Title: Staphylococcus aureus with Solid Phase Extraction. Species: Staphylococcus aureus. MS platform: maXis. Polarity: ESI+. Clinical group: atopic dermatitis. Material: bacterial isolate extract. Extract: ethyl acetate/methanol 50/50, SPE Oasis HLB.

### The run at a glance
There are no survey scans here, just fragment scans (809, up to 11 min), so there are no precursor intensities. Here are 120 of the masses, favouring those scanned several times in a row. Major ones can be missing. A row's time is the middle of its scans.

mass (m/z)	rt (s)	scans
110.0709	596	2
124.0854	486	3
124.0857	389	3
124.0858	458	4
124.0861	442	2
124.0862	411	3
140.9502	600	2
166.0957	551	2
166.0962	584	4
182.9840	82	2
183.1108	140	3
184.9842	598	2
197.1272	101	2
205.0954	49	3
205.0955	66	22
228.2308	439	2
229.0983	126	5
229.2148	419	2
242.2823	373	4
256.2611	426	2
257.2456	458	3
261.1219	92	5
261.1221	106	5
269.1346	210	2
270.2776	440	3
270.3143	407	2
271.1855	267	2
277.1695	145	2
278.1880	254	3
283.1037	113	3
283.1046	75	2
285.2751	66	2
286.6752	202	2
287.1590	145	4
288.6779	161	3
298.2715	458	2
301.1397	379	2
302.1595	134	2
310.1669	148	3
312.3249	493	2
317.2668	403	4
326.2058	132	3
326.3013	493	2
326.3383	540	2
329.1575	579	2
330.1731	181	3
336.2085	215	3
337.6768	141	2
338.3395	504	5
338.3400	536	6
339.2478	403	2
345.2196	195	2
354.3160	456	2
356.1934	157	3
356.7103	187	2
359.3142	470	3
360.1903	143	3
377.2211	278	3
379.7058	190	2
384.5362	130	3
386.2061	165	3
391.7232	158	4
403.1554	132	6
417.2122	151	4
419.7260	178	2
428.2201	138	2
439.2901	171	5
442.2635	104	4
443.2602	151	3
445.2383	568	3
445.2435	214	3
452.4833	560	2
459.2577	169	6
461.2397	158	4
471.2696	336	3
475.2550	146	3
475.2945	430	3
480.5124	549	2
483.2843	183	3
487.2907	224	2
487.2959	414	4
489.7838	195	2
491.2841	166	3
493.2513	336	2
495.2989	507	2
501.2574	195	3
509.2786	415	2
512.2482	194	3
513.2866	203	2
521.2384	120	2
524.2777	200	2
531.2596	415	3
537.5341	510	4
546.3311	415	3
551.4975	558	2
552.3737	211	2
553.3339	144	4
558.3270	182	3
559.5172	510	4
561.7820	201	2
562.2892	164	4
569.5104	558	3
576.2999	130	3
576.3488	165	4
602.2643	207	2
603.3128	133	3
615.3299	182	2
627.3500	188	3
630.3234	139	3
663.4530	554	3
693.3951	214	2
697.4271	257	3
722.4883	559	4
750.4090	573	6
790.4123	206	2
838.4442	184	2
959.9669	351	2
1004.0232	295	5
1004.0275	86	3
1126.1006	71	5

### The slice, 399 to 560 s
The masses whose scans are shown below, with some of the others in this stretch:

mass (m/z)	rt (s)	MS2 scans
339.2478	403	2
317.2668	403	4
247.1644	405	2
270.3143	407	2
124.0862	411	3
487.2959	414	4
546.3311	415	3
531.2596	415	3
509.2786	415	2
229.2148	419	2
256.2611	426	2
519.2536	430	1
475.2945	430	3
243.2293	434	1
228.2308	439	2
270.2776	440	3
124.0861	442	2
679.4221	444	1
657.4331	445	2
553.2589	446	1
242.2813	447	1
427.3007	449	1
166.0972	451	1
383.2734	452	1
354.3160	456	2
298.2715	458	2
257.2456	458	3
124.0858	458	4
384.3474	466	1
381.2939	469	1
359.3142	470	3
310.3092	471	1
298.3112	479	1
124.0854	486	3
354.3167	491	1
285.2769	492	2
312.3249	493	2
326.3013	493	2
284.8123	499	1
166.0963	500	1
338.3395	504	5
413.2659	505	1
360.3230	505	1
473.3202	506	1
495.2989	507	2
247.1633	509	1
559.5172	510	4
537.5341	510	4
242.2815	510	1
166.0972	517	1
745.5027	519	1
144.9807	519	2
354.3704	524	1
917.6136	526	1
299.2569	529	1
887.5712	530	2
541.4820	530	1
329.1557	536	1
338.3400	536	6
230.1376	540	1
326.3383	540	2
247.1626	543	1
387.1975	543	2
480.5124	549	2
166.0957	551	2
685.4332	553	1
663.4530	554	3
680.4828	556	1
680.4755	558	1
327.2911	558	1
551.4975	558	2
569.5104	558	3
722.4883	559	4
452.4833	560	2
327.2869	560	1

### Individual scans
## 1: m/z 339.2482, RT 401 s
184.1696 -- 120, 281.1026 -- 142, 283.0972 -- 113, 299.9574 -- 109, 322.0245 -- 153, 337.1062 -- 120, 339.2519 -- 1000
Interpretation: Composition C18H36NaO4+; not identified further. This ion alone may not settle the call.

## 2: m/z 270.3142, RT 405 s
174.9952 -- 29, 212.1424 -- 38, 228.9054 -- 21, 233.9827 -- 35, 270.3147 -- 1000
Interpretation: Best ion formula, uncertain: C18H40N+.

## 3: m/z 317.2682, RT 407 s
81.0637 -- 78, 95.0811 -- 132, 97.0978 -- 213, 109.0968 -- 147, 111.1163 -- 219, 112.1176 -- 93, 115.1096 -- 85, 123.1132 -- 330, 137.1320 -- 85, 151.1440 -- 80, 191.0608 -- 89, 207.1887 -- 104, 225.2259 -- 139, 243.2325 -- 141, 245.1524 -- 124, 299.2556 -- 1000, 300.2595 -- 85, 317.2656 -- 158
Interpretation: Tentatively the lipid MG 15:0 (C18H36O4, [M+H]+). This scan alone may not settle the call. (p = 0.54).
Peak assignments:
111.1163 C8H15+
115.1096 C7H15O+
137.1320 C10H17+
243.2325 C15H31O2+ (C3H6O2 lost)
299.2556 C18H35O3+ (H2O lost)
317.2656 precursor

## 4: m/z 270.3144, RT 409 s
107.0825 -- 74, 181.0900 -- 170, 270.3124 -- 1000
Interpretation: Best ion formula, uncertain: C18H40N+. This scan alone may not settle the call.

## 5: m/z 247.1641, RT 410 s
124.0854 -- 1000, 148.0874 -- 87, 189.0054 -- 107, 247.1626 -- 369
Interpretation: Best ion formula, uncertain: C12H19N6+. This scan alone may not settle the call. (p = 0.83).
Peak assignments:
124.0854 C6H10N3+
148.0874 C8H10N3+ (C4H9N3 lost)

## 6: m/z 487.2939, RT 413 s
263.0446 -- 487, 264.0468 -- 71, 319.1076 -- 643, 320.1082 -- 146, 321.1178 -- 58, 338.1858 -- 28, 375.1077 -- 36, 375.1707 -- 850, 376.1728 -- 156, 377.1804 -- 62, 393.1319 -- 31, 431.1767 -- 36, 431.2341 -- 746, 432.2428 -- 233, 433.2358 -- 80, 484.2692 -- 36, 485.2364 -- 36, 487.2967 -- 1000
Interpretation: Tentatively CC(C)(C)c1cc2c(c(C(C)(C)C)c1)OP(=O)(O)Oc1c(cc(C(C)(C)C)cc1C(C)(C)C)C2 (C29H43O4P, [M+H]+). (p = 0.51). Class: Organic phosphoric acids and derivatives.
Structure candidates for C29H43O4P [M+H]+, most likely first:
51% CC(C)(C)c1cc2c(c(C(C)(C)C)c1)OP(=O)(O)Oc1c(cc(C(C)(C)C)cc1C(C)(C)C)C2
4% CC(C)(C)c1ccc2c(C(C)(C)C)c1Cc1c(C(C)(C)C)ccc(c1C(C)(C)C)OP(=O)(O)O2
4% COP1(=O)Oc2c(cc(C(C)(C)C)cc2C(C)(C)C)-c2cc(C(C)(C)C)cc(C(C)(C)C)c2O1
4% CC(C)(C)c1cc2c(c(C(C)(C)C)c1)Cc1c(cc(C(C)(C)C)cc1C(C)(C)C)OP(=O)(O)O2
37% something else
Peak assignments:
263.0446 C13H12O4P+
319.1076 C17H20O4P+
375.1707 C21H28O4P+
431.2341 C25H36O4P+ (C4H8 lost)
487.2967 precursor

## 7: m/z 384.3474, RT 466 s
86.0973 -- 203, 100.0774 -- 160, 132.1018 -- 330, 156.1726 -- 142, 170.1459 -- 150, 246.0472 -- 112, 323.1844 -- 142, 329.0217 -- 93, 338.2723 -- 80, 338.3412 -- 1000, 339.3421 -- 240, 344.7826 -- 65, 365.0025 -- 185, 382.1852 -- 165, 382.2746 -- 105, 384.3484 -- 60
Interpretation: Ion C23H46NO3+, likely [M+H]+ of C23H45NO3; structure open. (p = 0.79).
Peak assignments:
86.0973 C5H12N+
132.1018 C6H14NO2+
156.1726 C10H22N+
338.3412 C22H44NO+ (CH2O2 lost)
384.3484 precursor

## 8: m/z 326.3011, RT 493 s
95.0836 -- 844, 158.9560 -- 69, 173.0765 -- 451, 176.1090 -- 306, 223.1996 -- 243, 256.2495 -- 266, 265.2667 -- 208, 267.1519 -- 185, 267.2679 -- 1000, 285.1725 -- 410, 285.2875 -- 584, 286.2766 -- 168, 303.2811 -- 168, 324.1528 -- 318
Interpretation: Composition C20H40NO2+; not identified further. This scan alone may not settle the call.

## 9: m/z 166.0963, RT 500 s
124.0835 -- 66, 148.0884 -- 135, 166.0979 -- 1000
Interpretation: Composition C8H12N3O+; not identified further. This scan alone may not settle the call.

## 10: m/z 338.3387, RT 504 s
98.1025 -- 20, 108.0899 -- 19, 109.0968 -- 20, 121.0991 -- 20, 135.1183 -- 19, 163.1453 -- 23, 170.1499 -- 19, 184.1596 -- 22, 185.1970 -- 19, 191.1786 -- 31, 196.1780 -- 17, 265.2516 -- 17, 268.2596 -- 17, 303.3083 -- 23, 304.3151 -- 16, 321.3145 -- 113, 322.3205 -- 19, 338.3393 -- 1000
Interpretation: Probably FA 22:1 amide, C22H43NO, as [M+H]+.

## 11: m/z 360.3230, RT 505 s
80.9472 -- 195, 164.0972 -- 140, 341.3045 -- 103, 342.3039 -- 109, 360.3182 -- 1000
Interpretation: Elutes with scan 10, and the two masses fit one molecule, C22H43NO, as [M+H]+ there and [M+Na]+ here. So this ion is probably C22H43NNaO+.

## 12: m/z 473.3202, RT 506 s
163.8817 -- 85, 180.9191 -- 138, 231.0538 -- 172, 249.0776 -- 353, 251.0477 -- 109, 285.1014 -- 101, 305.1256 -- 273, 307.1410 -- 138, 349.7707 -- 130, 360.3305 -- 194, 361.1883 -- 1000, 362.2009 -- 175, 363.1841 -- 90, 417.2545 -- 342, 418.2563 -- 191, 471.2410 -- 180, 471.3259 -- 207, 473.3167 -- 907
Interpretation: Ion C29H46O3P+, likely [M+H]+ of C29H45O3P; structure open. This scan alone may not settle the call. (p = 0.86).
Structure candidates for C29H45O3P [M+H]+, most likely first:
20% CC(C)(C)c1ccc(OP(C)(=O)Oc2ccc(C(C)(C)C)cc2C(C)(C)C)c(C(C)(C)C)c1
11% bis(2,4-ditert-butylphenyl) methyl phosphite, COP(Oc1ccc(C(C)(C)C)cc1C(C)(C)C)Oc1ccc(C(C)(C)C)cc1C(C)(C)C
9% Cc1cc(C(C)(C)C)c(OP(O)Oc2ccc(C(C)(C)C)cc2C(C)(C)C)c(C(C)(C)C)c1
60% something else
Peak assignments:
305.1256 C17H22O3P+
361.1883 C21H30O3P+
417.2545 C25H38O3P+ (C4H8 lost)
473.3167 precursor

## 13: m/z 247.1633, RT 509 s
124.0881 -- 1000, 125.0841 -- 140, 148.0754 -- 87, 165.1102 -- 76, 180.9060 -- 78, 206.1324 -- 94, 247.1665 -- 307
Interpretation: Best ion formula, uncertain: C12H19N6+. (p = 0.74).
Peak assignments:
124.0881 C6H10N3+
247.1665 precursor

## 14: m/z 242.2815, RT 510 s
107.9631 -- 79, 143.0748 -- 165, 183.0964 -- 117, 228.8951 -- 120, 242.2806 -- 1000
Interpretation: Best ion formula, uncertain: C16H36N+. This scan alone may not settle the call.

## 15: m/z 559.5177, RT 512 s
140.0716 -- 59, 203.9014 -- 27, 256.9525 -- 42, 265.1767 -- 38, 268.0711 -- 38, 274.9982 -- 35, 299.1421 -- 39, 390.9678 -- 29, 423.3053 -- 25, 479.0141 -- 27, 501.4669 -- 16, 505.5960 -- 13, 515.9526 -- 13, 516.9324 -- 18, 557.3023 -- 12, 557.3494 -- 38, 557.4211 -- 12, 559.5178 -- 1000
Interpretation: Best ion formula, uncertain: C34H68N2NaO2+. This ion alone may not settle the call.

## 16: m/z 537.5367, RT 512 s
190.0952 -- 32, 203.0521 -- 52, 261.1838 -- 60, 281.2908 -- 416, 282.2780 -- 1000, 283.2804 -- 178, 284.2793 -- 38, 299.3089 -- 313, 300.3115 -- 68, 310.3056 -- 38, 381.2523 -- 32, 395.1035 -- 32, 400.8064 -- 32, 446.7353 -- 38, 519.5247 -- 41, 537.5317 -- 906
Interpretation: [M+H]+ of C34H68N2O2; a weak lead is N-[2-(hexadecanoylamino)ethyl]hexadecanamide, CCCCCCCCCCCCCCCC(=O)NCCNC(=O)CCCCCCCCCCCCCCC or something close to it. (p = 0.60). Class: Fatty Acyls. This scan alone may not settle the call.
Peak assignments:
282.2780 C18H36NO+
519.5247 C34H67N2O+ (H2O lost)
537.5317 precursor

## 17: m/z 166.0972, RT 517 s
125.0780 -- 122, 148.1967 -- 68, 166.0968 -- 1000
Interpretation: Best ion formula, uncertain: C8H12N3O+. This scan alone may not settle the call.

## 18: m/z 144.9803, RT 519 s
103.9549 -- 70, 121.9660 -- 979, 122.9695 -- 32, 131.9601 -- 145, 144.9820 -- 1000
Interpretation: Likely iron adduct ion: FeC3H7NO2+. This scan alone may not settle the call. (p = 0.88)

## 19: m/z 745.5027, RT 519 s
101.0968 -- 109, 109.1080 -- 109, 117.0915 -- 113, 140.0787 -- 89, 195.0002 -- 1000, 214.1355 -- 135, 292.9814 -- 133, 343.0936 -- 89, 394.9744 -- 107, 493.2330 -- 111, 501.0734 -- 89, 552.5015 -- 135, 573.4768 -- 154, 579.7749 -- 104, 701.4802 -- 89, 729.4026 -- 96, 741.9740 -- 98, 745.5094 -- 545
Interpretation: Candidate ion formulas, none certain: C38H75NaO10P+, score 0.13.

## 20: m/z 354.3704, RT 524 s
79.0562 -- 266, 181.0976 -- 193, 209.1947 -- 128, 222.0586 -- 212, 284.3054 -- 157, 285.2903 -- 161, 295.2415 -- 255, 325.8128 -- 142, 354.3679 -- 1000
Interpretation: Best ion formula, uncertain: C23H48NO+. This scan alone may not settle the call.

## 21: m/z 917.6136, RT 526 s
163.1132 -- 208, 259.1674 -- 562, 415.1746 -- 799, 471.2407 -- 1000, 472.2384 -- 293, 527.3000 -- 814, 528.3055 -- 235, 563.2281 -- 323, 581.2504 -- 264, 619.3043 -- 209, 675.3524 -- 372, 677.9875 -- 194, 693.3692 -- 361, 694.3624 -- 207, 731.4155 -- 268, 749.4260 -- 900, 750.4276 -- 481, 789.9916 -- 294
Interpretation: Tentatively CC(C)(C)c1cc(CCC(=O)OCC(CO)(COC(=O)CCc2cc(C(C)(C)C)c(O)c(C(C)(C)C)c2)COC(=O)CCc2cc(C(C)(C)C)c(O)c(C(C)(C)C)c2)cc(C(C)(C)C)c1O (C56H84O10, [M+H]+). This scan alone may not settle the call. (p = 0.60).
Structure candidates for C56H84O10 [M+H]+, most likely first:
60% CC(C)(C)c1cc(CCC(=O)OCC(CO)(COC(=O)CCc2cc(C(C)(C)C)c(O)c(C(C)(C)C)c2)COC(=O)CCc2cc(C(C)(C)C)c(O)c(C(C)(C)C)c2)cc(C(C)(C)C)c1O
40% something else
Peak assignments:
259.1674 C17H23O2+
415.1746 C23H27O7+
471.2407 C27H35O7+
527.3000 C31H43O7+
563.2281 C32H35O9+
675.3524 C40H51O9+
731.4155 C44H59O9+
749.4260 C44H61O10+

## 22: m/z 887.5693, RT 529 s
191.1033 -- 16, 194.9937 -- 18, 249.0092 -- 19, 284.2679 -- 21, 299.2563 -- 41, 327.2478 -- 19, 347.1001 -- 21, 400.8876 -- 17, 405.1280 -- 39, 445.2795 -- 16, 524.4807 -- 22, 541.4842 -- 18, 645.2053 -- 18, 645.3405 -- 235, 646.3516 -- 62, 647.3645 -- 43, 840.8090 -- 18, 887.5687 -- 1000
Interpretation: Best ion formula, uncertain: C45H84NaO15+. (p = 0.58).
Structure candidates for C45H84O15 [M+Na]+, most likely first:
8% CCC(C)CCCCCCCCCCC(=O)OCC(O)COC1OC(COC(=O)CCCCCCCCCCC(C)CC)C(O)C(OC2OC(CO)C(O)C(O)C2O)C1O
7% Lutoside, CCCCCCCCCCCCCCC(=O)OCC(O)COC1OC(COC(=O)CCCCCCCCCCCC(C)C)C(O)C(OC2OC(CO)C(O)C(O)C2O)C1O
85% something else
Peak assignments:
191.1033 C10H16NaO2+
299.2563 C18H35O3+
327.2478 C17H36NaO4+
541.4842 C33H65O5+
645.3405 C30H54NaO13+
887.5687 precursor

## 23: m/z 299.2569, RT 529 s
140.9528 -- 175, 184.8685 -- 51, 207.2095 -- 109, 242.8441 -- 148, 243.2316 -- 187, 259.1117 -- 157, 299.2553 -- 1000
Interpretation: Best ion formula, uncertain: C18H35O3+.

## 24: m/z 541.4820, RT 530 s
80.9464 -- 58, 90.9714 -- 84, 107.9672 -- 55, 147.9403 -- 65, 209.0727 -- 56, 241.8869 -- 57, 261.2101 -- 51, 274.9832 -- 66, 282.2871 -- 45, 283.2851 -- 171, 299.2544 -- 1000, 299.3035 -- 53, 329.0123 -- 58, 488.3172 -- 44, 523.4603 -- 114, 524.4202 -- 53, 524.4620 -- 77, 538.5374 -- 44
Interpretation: Best ion formula, uncertain: C33H65O5+.
Peak assignments:
299.2544 C18H35O3+

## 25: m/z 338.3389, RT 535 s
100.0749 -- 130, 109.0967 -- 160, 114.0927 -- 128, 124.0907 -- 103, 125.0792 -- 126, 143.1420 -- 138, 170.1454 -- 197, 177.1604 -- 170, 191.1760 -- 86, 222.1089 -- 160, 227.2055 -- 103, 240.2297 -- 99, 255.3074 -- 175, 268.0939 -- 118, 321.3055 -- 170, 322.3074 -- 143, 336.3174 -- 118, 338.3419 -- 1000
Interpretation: Best ion formula, uncertain: C22H44NO+. This scan alone may not settle the call.

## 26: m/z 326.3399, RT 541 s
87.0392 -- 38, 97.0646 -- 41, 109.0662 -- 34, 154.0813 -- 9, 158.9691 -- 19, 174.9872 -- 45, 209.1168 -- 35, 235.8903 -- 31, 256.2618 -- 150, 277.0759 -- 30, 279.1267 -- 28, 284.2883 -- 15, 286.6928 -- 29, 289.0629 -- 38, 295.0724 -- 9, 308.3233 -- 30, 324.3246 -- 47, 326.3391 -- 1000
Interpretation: Small ions: 109.0662 C7H9O+. Candidate ion formulas, none certain: C21H44NO+, score 0.23.

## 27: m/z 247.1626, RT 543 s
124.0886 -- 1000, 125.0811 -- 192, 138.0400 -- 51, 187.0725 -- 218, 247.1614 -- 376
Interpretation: Best ion formula, uncertain: C11H23N2O4+. This scan alone may not settle the call. (p = 0.70)

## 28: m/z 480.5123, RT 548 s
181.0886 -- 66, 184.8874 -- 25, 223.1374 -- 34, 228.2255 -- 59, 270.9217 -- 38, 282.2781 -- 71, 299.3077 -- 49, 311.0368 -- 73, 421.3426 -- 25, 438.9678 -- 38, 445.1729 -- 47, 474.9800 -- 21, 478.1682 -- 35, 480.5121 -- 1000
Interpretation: Best ion formula, uncertain: C32H66NO+. This scan alone may not settle the call.

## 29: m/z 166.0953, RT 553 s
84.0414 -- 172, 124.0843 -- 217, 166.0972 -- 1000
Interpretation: Best ion formula, uncertain: C8H12N3O+. This scan alone may not settle the call.

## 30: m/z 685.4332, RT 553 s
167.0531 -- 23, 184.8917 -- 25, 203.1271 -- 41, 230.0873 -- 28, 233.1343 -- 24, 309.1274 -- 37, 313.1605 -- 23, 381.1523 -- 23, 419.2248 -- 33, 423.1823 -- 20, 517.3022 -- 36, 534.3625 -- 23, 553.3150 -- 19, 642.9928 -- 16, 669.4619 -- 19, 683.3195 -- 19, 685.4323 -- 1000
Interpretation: Composition C42H63NaO4P+; not identified further. This ion alone may not settle the call.

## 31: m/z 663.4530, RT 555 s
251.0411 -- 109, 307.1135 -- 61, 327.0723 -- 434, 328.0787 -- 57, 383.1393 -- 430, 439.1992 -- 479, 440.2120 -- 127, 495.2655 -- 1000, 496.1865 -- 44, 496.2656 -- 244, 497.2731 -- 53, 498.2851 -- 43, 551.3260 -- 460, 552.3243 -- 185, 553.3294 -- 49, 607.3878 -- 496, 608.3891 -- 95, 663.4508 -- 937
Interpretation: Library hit: Tris(2,4-di-tert-butylphenyl)phosphate; C42H63O4P; [M+H]+; CC(C)(C)c1ccc(OP(=O)(Oc2ccc(C(C)(C)C)cc2C(C)(C)C)Oc2ccc(C(C)(C)C)cc2C(C)(C)C)c(C(C)(C)C)c1.
Peak assignments:
383.1393 C22H24O4P+
439.1992 C26H32O4P+
495.2655 C30H40O4P+
551.3260 C34H48O4P+
607.3878 C38H56O4P+ (C4H8 lost)
663.4508 precursor

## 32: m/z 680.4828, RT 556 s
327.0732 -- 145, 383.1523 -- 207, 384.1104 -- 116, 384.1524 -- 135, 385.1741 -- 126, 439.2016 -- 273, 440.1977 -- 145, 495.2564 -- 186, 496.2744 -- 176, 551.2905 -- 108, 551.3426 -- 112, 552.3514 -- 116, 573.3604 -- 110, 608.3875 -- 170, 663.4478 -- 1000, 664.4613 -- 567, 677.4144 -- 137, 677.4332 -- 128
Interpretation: Appears at about the same time as scan 31, and together they fit one molecule, C42H63O4P, as [M+H]+ there and [M+NH4]+ here. Tentatively Tris(2,4-di-tert-butylphenyl)phosphate, CC(C)(C)c1ccc(OP(=O)(Oc2ccc(C(C)(C)C)cc2C(C)(C)C)Oc2ccc(C(C)(C)C)cc2C(C)(C)C)c(C(C)(C)C)c1 (C42H63O4P, [M+NH4]+). This scan alone may not settle the call. (p = 0.59).
Structure candidates for C42H63O4P [M+NH4]+, most likely first:
59% Tris(2,4-di-tert-butylphenyl)phosphate, CC(C)(C)c1ccc(OP(=O)(Oc2ccc(C(C)(C)C)cc2C(C)(C)C)Oc2ccc(C(C)(C)C)cc2C(C)(C)C)c(C(C)(C)C)c1
41% something else
Peak assignments:
327.0732 C18H16O4P+
439.2016 C26H32O4P+
440.1977 C25H31NO4P+
608.3875 C37H55NO4P+ (C5H12 lost)
663.4478 C42H64O4P+ (NH3 lost)

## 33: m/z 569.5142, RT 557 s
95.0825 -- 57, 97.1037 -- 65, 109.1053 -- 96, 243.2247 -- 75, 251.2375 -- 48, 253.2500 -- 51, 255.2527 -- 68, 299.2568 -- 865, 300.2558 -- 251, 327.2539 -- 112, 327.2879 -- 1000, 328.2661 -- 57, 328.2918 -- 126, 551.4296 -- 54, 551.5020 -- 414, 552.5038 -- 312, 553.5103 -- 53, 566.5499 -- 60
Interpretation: Best ion formula, uncertain: C35H69O5+.
Peak assignments:
251.2375 C17H31O+
253.2500 C17H33O+
299.2568 C18H35O3+
327.2539 C19H35O4+
327.2879 C20H39O3+
551.5020 C35H67O4+ (H2O lost)

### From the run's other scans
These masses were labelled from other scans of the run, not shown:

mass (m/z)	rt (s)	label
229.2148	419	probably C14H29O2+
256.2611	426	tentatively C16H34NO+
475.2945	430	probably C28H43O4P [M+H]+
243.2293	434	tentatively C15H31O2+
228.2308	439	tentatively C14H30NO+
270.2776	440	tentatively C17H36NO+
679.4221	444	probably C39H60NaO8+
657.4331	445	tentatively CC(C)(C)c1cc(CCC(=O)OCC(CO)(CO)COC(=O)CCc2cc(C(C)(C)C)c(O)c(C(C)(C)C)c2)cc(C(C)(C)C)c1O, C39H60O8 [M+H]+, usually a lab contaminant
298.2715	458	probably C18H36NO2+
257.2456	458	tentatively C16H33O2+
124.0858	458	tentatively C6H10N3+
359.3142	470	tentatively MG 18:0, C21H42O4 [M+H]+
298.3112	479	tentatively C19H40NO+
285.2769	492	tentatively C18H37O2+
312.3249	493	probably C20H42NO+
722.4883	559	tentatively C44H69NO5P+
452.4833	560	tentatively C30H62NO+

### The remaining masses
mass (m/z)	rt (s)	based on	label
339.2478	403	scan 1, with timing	probably [M+Na]+ of the molecule that gives 317.2668 (tentatively MG 15:0)
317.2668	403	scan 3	tentatively MG 15:0, C18H36O4 [M+H]+
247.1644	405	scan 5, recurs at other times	tentatively C12H19N6+ (perhaps background, or a peak's tail)
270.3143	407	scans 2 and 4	tentatively C18H40N+
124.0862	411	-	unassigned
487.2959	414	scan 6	tentatively CC(C)(C)c1cc2c(c(C(C)(C)C)c1)OP(=O)(O)Oc1c(cc(C(C)(C)C)cc1C(C)(C)C)C2, C29H43O4P [M+H]+, usually a lab contaminant
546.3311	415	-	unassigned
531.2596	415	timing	probably [M+2Na-H]+ of the molecule that gives 487.2959 (C29H43O4P), usually a lab contaminant
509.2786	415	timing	probably [M+Na]+ of the molecule that gives 487.2959 (C29H43O4P), usually a lab contaminant
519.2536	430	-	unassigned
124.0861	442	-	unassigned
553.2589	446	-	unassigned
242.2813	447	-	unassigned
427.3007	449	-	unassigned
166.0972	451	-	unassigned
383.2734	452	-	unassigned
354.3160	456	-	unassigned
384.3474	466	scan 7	probably C23H45NO3 [M+H]+
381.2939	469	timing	probably [M+Na]+ of the molecule that gives 359.3142 (tentatively MG 18:0)
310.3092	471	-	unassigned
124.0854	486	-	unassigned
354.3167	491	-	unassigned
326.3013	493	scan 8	probably C20H40NO2+
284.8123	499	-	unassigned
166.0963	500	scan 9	probably C8H12N3O+
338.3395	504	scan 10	likely FA 22:1 amide, C22H43NO [M+H]+, usually a lab contaminant
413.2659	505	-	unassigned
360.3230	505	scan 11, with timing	probably [M+Na]+ of the molecule that gives 338.3395 (likely FA 22:1 amide), usually a lab contaminant
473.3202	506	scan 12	probably C29H45O3P [M+H]+
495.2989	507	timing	probably [M+Na]+ of the molecule that gives 473.3202 (C29H45O3P)
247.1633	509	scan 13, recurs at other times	tentatively C12H19N6+ (perhaps background, or a peak's tail)
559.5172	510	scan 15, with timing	probably [M+Na]+ of the molecule that gives 537.5341 (tentatively N-[2-(hexadecanoylamino)ethyl]hexadecanamide or an isomer), usually a lab contaminant
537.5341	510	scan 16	tentatively N-[2-(hexadecanoylamino)ethyl]hexadecanamide or an isomer, C34H68N2O2 [M+H]+, usually a lab contaminant
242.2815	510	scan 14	tentatively C16H36N+
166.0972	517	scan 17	tentatively C8H12N3O+
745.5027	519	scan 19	unassigned
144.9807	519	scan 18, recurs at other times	probably an iron adduct ion (perhaps background, or a peak's tail)
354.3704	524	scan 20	tentatively C23H48NO+
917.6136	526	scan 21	tentatively CC(C)(C)c1cc(CCC(=O)OCC(CO)(COC(=O)CCc2cc(C(C)(C)C)c(O)c(C(C)(C)C)c2)COC(=O)CCc2cc(C(C)(C)C)c(O)c(C(C)(C)C)c2)cc(C(C)(C)C)c1O, C56H84O10 [M+H]+, usually a lab contaminant
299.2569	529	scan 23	tentatively C18H35O3+
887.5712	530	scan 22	tentatively C45H84NaO15+
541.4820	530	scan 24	tentatively C33H65O5+
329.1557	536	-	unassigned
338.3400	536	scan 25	tentatively C22H44NO+
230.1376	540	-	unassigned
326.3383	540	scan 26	unassigned
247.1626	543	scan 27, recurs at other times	tentatively C11H23N2O4+ (perhaps background, or a peak's tail)
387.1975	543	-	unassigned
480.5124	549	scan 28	tentatively C32H66NO+
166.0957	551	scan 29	tentatively C8H12N3O+
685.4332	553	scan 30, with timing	probably [M+Na]+ of the molecule that gives 663.4530 (putatively Tris(2,4-di-tert-butylphenyl)phosphate), usually a lab contaminant
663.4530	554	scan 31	putatively Tris(2,4-di-tert-butylphenyl)phosphate, C42H63O4P [M+H]+, usually a lab contaminant
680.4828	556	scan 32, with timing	probably [M+NH4]+ of the molecule that gives 663.4530 (putatively Tris(2,4-di-tert-butylphenyl)phosphate), usually a lab contaminant
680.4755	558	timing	probably [M+NH4]+ of the molecule that gives 663.4530 (putatively Tris(2,4-di-tert-butylphenyl)phosphate), usually a lab contaminant
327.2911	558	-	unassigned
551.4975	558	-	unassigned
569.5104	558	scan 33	tentatively C35H69O5+
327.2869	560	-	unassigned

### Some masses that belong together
- At 403 s, 2 masses probably come from one molecule, tentatively MG 15:0 (C18H36O4): 317.2668 [M+H]+ and 339.2478 [M+Na]+.
- At 414 s, 3 masses probably come from one molecule, tentatively CC(C)(C)c1cc2c(c(C(C)(C)C)c1)OP(=O)(O)Oc1c(cc(C(C)(C)C)cc1C(C)(C)C)C2 (C29H43O4P), usually a lab contaminant: 487.2959 [M+H]+, 509.2786 [M+Na]+ and 531.2596 [M+2Na-H]+.
- At 470 s, 2 masses probably come from one molecule, tentatively MG 18:0 (C21H42O4): 359.3142 [M+H]+ and 381.2939 [M+Na]+.
- At 504 s, 2 masses probably come from one molecule, likely FA 22:1 amide (C22H43NO), usually a lab contaminant: 338.3395 [M+H]+ and 360.3230 [M+Na]+.
- At 506 s, 2 masses probably come from one molecule, C29H45O3P: 473.3202 [M+H]+ and 495.2989 [M+Na]+.
- At 510 s, 2 masses probably come from one molecule, tentatively N-[2-(hexadecanoylamino)ethyl]hexadecanamide or an isomer (C34H68N2O2), usually a lab contaminant: 537.5341 [M+H]+ and 559.5172 [M+Na]+.
- At 554 s, 4 masses probably come from one molecule, putatively Tris(2,4-di-tert-butylphenyl)phosphate (C42H63O4P), usually a lab contaminant: 663.4530 [M+H]+, 685.4332 [M+Na]+, 680.4755 [M+NH4]+ and 680.4828 [M+NH4]+.